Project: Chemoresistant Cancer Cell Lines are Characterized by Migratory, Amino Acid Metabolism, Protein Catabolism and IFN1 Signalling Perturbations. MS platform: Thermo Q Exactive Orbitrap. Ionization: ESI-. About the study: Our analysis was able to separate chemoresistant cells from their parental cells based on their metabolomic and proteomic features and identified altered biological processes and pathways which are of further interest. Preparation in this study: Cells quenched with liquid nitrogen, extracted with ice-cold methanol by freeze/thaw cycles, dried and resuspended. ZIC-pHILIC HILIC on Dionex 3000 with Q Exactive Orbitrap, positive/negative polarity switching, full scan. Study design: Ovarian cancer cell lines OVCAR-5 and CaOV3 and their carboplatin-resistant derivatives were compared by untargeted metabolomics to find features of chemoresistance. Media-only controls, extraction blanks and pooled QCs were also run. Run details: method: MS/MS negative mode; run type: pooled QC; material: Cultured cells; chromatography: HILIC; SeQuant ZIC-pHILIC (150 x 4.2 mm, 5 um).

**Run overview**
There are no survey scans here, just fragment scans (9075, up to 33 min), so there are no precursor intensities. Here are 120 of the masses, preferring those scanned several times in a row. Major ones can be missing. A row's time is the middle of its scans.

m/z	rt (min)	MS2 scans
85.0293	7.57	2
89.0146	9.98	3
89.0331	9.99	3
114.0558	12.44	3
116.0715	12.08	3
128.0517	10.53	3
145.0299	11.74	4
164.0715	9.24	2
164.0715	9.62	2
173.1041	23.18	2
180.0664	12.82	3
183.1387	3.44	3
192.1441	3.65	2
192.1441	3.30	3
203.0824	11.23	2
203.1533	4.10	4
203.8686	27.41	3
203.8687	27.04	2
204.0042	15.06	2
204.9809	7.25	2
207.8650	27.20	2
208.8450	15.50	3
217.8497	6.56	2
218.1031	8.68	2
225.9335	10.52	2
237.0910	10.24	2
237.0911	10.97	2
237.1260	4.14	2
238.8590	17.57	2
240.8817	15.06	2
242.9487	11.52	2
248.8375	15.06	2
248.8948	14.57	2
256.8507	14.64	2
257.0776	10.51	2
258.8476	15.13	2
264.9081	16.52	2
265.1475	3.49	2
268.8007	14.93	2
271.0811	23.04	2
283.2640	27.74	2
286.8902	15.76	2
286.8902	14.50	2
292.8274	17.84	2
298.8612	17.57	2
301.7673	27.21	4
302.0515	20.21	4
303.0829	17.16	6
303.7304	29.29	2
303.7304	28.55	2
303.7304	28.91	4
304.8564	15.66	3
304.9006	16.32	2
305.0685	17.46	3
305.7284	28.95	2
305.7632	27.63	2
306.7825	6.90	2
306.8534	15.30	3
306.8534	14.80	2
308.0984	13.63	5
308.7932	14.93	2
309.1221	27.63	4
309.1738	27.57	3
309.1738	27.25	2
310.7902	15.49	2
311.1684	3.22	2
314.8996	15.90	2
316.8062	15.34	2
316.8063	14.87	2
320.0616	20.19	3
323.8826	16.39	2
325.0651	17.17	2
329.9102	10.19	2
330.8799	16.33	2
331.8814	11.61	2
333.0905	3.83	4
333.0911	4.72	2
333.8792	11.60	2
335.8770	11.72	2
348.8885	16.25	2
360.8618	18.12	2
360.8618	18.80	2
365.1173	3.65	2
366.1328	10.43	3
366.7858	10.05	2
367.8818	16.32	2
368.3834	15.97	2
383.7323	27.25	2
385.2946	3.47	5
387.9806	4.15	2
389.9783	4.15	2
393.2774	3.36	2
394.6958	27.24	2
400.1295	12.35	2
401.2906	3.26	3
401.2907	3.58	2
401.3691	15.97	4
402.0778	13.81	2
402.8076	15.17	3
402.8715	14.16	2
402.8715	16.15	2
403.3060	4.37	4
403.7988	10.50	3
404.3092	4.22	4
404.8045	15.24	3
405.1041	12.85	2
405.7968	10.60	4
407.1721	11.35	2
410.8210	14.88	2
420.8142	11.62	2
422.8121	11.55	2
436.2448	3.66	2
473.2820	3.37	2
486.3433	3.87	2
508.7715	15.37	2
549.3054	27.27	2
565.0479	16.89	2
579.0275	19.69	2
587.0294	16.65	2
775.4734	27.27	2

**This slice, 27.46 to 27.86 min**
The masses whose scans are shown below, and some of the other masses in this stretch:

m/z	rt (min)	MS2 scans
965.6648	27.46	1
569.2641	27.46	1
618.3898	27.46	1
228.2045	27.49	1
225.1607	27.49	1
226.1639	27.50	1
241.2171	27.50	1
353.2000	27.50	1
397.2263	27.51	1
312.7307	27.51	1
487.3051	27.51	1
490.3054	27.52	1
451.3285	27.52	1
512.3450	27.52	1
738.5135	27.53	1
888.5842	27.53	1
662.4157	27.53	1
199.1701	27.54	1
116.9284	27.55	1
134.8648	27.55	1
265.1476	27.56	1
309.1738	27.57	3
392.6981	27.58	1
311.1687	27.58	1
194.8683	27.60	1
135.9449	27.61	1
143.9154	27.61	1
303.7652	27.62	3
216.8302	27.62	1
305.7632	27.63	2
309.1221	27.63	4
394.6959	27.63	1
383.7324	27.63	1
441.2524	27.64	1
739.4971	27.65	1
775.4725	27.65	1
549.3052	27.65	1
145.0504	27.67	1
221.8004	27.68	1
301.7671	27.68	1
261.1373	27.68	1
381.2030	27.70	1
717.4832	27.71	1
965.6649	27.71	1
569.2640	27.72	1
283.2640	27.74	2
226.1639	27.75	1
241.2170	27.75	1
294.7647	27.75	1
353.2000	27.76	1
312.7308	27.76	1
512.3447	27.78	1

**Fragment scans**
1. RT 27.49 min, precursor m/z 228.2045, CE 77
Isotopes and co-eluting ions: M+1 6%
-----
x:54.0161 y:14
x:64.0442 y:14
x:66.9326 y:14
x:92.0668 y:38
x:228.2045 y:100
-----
Composition C14H27O2-; not identified further. The selected precursor is its M+1 isotope peak.

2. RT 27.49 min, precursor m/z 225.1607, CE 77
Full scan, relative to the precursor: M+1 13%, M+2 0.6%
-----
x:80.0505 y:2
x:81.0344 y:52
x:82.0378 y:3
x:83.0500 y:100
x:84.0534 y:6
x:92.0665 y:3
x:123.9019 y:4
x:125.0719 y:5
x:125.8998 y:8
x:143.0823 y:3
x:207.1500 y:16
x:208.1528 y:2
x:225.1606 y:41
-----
Formula only (level 4): ion C12H21N2O2-; adduct uncertain.
Fragment ions: 81.0344: C5H5O- | 83.0500: C5H7O- | 125.0719: C6H9N2O- | 207.1500: C12H19N2O- | 225.1606: C12H21N2O2- (precursor)

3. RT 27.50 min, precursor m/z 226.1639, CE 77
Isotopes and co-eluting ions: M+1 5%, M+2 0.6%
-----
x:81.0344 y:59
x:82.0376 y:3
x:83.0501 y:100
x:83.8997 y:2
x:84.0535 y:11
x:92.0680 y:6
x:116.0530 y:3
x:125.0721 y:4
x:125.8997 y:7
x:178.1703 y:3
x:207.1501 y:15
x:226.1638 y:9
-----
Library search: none. Formula: undetermined.

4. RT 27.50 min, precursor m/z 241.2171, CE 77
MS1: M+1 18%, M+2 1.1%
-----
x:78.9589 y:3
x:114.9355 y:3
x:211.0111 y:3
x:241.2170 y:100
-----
Ion formula probably C15H29O2-.

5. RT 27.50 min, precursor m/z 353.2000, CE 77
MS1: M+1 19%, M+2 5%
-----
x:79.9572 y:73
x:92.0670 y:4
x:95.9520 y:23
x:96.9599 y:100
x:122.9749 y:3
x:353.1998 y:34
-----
Ion C16H33O6S-, likely [M-H]- of C16H34O6S; structure open. (p = 0.88). Class: Organic sulfuric acids and derivatives.
Chance of each structure for C16H34O6S [M-H]-: 2-(2-dodecoxyethoxy)ethyl hydrogen sulfate, CCCCCCCCCCCCOCCOCCOS(=O)(=O)O: 55% | none of these: 45%
Fragment ions: 96.9599: HO4S- | 353.1998: C16H33O6S- (precursor)

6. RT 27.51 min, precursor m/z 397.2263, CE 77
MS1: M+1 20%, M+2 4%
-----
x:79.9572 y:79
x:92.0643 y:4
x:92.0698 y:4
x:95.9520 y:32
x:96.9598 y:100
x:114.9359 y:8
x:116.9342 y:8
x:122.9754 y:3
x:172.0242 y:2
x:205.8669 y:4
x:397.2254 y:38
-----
Ion formula probably C18H37O7S-. The call may need more than this one scan. (p = 0.58).
Chance of each structure for C18H38O7S [M-H]-: 2-[2-(2-dodecoxyethoxy)ethoxy]ethyl hydrogen sulfate, CCCCCCCCCCCCOCCOCCOCCOS(=O)(=O)O: 32% | none of these: 68%
Fragment ions: 96.9598: HO4S- | 397.2254: C18H37O7S- (precursor)

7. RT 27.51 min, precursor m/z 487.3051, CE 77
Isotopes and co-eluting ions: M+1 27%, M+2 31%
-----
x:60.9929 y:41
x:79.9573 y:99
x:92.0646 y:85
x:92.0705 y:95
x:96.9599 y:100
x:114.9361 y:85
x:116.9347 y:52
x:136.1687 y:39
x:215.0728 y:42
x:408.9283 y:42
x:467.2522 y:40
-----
Composition C24H44ClN4O4-; not identified further. Another ion of the same compound would help confirm this. Some main peaks are unassigned, so the spectrum may be mixed.

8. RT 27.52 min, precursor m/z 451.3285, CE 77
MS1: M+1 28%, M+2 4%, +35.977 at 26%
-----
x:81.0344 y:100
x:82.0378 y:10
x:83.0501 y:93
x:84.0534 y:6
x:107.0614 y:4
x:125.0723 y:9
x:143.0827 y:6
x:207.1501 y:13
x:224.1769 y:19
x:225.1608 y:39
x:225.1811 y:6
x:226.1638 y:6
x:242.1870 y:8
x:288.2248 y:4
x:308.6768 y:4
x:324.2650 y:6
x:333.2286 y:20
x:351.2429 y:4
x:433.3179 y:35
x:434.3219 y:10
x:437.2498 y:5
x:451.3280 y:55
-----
Composition C24H43N4O4-; not identified further. (p = 0.98). Class: Lactams.
Fragment ions: 81.0344: C5H5O- | 83.0501: C5H7O- | 125.0723: C6H9N2O- | 143.0827: C6H11N2O2- | 207.1501: C12H19N2O- | 224.1769: C12H22N3O- | 225.1608: C12H21N2O2- | 242.1870: C12H24N3O2- | 324.2650: C18H34N3O2- | 333.2286: C18H29N4O2- | 433.3179: C24H41N4O3- | 451.3280: C24H43N4O4- (precursor)

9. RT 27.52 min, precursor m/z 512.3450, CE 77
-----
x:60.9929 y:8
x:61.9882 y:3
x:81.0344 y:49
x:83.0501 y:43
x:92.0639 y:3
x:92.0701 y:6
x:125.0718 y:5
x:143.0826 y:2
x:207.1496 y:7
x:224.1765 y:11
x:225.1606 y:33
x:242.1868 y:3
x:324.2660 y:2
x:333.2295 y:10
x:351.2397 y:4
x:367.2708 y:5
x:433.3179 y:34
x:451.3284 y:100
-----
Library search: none. Formula: undetermined.

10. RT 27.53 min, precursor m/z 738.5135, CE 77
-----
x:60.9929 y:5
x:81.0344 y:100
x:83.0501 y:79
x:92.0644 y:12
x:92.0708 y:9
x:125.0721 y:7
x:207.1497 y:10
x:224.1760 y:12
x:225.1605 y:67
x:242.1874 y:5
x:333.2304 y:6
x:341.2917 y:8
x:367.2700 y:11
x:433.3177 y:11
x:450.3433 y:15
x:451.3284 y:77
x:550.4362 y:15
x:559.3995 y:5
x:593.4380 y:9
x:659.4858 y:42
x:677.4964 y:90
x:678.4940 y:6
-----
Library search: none. Formula: undetermined.

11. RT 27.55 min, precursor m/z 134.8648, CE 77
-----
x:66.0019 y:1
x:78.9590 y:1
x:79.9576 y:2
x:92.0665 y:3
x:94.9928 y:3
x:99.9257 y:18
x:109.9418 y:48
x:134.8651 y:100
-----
Reads as inorganic or metal-containing ion. (p = 0.80)

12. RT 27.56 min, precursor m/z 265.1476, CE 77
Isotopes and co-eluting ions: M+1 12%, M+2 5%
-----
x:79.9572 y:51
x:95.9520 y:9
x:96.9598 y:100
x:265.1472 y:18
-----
Likely Dodecyl sulfate, CCCCCCCCCCCCOS(=O)(=O)O or a close isomer (C12H26O4S, [M-H]-). (p = 0.82). Class: Organic sulfuric acids and derivatives.
Chance of each structure for C12H26O4S [M-H]-: Dodecyl sulfate, CCCCCCCCCCCCOS(=O)(=O)O: 46% | none of these: 54%
Fragment ions: 96.9598: HO4S- | 265.1472: C12H25O4S- (precursor)

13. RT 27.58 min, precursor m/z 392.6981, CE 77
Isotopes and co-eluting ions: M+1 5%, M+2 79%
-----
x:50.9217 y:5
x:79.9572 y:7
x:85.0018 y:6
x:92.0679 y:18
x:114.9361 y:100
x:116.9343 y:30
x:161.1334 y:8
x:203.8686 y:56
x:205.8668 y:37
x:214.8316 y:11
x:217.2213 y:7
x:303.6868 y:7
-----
Reads as inorganic or metal-containing ion. (p = 0.80)

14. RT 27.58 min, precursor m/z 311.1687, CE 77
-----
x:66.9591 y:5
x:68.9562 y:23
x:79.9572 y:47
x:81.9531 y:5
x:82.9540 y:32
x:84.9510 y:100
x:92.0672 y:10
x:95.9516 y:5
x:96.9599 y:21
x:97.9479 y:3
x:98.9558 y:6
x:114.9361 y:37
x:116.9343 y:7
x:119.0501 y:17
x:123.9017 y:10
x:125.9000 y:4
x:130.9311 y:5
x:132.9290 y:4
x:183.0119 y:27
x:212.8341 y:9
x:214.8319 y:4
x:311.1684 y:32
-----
Ion formula probably C17H27O3S-. The call may need more than this one scan. Some main peaks are unassigned, so the spectrum may be mixed. The spectrum may be mixed.

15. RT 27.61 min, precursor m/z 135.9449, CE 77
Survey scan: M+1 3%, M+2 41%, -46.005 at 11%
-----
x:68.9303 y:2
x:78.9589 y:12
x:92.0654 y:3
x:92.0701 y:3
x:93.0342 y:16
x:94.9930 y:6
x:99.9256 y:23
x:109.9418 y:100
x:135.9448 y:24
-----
Reads as inorganic or metal-containing ion. (p = 0.80)

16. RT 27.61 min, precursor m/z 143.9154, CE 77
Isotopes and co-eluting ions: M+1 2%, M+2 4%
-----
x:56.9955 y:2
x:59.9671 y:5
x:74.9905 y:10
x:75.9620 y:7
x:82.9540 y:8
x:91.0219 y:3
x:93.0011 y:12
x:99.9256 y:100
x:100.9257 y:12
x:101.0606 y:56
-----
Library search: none. Formula: undetermined. Precursor loses CO2 to 99.9256.

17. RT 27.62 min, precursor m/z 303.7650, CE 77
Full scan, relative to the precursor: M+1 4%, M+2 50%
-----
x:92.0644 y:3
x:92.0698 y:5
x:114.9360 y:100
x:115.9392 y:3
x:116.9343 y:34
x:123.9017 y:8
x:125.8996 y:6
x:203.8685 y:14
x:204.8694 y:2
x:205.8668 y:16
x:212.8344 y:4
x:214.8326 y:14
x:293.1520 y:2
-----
Reads as inorganic or metal-containing ion. (p = 0.80)

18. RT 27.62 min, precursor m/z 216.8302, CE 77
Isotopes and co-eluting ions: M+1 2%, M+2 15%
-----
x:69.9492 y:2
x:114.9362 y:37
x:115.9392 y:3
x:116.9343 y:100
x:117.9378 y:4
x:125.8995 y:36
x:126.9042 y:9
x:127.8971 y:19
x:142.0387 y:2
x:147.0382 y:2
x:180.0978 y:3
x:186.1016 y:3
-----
Reads as inorganic or metal-containing ion. (p = 0.80)

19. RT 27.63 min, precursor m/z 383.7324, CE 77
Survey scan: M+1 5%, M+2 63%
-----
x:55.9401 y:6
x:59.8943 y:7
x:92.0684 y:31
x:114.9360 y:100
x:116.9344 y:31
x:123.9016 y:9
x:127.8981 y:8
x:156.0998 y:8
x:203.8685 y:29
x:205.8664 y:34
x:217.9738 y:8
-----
Reads as inorganic or metal-containing ion. (p = 0.80)

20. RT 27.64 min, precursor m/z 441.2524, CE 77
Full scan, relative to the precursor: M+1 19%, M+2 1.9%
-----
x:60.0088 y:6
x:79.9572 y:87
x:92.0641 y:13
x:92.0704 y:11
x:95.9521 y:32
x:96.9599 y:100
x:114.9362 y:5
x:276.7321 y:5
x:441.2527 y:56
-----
[M-H]- of C20H42O8S; a weak lead is CCCCCCCCCCCCOCCOCCOCCOCCOS(=O)(=O)O or something close to it. (p = 0.54). Class: Organic sulfuric acids and derivatives.
Fragment ions: 96.9599: HO4S- | 441.2527: C20H41O8S- (precursor)

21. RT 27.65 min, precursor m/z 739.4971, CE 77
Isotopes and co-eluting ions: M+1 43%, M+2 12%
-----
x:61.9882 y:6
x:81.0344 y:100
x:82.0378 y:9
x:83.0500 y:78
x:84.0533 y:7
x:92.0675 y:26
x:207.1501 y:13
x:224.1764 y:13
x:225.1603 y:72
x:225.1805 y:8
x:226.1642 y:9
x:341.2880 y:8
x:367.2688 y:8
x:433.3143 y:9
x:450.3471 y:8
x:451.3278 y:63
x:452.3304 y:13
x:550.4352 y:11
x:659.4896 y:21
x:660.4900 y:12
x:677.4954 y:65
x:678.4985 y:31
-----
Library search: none. Formula: undetermined.

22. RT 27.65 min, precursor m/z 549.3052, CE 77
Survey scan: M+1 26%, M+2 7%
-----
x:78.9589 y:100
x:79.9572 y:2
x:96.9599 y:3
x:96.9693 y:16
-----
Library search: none. Formula candidates: C24H46N4O8P-, score 0.41; C23H50O12P-, score 0.16.

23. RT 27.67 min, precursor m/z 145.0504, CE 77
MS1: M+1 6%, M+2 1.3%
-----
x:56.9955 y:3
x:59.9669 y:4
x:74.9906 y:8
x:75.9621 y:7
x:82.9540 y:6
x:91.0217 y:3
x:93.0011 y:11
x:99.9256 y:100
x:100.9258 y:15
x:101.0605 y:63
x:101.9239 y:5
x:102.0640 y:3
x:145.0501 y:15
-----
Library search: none. Formula: undetermined. Precursor loses CO2 to 101.0605.

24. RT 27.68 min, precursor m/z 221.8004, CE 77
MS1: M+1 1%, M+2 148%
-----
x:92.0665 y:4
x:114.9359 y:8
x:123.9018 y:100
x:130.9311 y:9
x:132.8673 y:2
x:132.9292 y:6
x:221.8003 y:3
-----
Reads as inorganic or metal-containing ion. (p = 0.80)

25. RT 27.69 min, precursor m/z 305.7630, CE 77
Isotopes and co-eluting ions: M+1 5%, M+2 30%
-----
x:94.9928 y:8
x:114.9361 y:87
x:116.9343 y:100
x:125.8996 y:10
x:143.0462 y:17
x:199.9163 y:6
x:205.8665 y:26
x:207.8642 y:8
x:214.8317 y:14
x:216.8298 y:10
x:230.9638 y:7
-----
Reads as inorganic or metal-containing ion. (p = 0.80)

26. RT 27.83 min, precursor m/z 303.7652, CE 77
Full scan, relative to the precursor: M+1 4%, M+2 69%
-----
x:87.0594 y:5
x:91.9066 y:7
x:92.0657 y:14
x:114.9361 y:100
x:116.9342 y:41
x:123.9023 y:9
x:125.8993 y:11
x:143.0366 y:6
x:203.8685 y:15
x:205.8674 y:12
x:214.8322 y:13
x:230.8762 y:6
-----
Reads as inorganic or metal-containing ion. (p = 0.80)

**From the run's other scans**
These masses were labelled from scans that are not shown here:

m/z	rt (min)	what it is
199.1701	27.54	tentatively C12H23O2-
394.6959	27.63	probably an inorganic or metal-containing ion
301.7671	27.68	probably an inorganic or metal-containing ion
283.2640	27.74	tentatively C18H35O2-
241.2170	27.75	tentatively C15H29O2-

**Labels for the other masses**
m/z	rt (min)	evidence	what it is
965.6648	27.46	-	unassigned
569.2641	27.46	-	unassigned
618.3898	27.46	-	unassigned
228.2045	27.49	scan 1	perhaps an isotope peak of C14H27O2-
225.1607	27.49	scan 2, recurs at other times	C12H21N2O2- (perhaps background, or a peak's tail)
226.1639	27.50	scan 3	unassigned
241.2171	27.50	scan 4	tentatively C15H29O2-
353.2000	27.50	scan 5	probably C16H34O6S [M-H]-
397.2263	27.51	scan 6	tentatively C18H37O7S-
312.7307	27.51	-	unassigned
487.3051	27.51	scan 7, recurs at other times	probably C24H44ClN4O4- (the spectrum may be mixed) (perhaps background, or a peak's tail)
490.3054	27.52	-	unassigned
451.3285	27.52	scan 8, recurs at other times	C24H43N4O4- (perhaps background, or a peak's tail)
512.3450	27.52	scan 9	unassigned
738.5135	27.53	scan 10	unassigned
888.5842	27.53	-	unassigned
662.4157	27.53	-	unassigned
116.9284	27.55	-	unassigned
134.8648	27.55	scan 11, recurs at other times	probably an inorganic or metal-containing ion (perhaps background, or a peak's tail)
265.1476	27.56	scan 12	likely Dodecyl sulfate or an isomer, C12H26O4S [M-H]-, usually a lab contaminant
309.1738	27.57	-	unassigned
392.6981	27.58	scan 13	probably an inorganic or metal-containing ion
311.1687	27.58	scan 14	tentatively C17H27O3S- (the spectrum may be mixed)
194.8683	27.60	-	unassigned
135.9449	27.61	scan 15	probably an inorganic or metal-containing ion
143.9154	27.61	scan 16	unassigned
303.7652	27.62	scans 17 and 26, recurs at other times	probably an inorganic or metal-containing ion (perhaps background, or a peak's tail)
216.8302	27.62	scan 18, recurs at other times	probably an inorganic or metal-containing ion (perhaps background, or a peak's tail)
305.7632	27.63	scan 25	probably an inorganic or metal-containing ion
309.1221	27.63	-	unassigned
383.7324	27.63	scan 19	probably an inorganic or metal-containing ion
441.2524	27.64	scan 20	tentatively CCCCCCCCCCCCOCCOCCOCCOCCOS(=O)(=O)O or an isomer, C20H42O8S [M-H]-, usually a lab contaminant
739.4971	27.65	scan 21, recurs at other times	unassigned (perhaps background, or a peak's tail)
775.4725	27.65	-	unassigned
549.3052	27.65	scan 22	unassigned
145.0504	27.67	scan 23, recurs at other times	unassigned (perhaps background, or a peak's tail)
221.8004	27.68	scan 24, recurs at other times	probably an inorganic or metal-containing ion (perhaps background, or a peak's tail)
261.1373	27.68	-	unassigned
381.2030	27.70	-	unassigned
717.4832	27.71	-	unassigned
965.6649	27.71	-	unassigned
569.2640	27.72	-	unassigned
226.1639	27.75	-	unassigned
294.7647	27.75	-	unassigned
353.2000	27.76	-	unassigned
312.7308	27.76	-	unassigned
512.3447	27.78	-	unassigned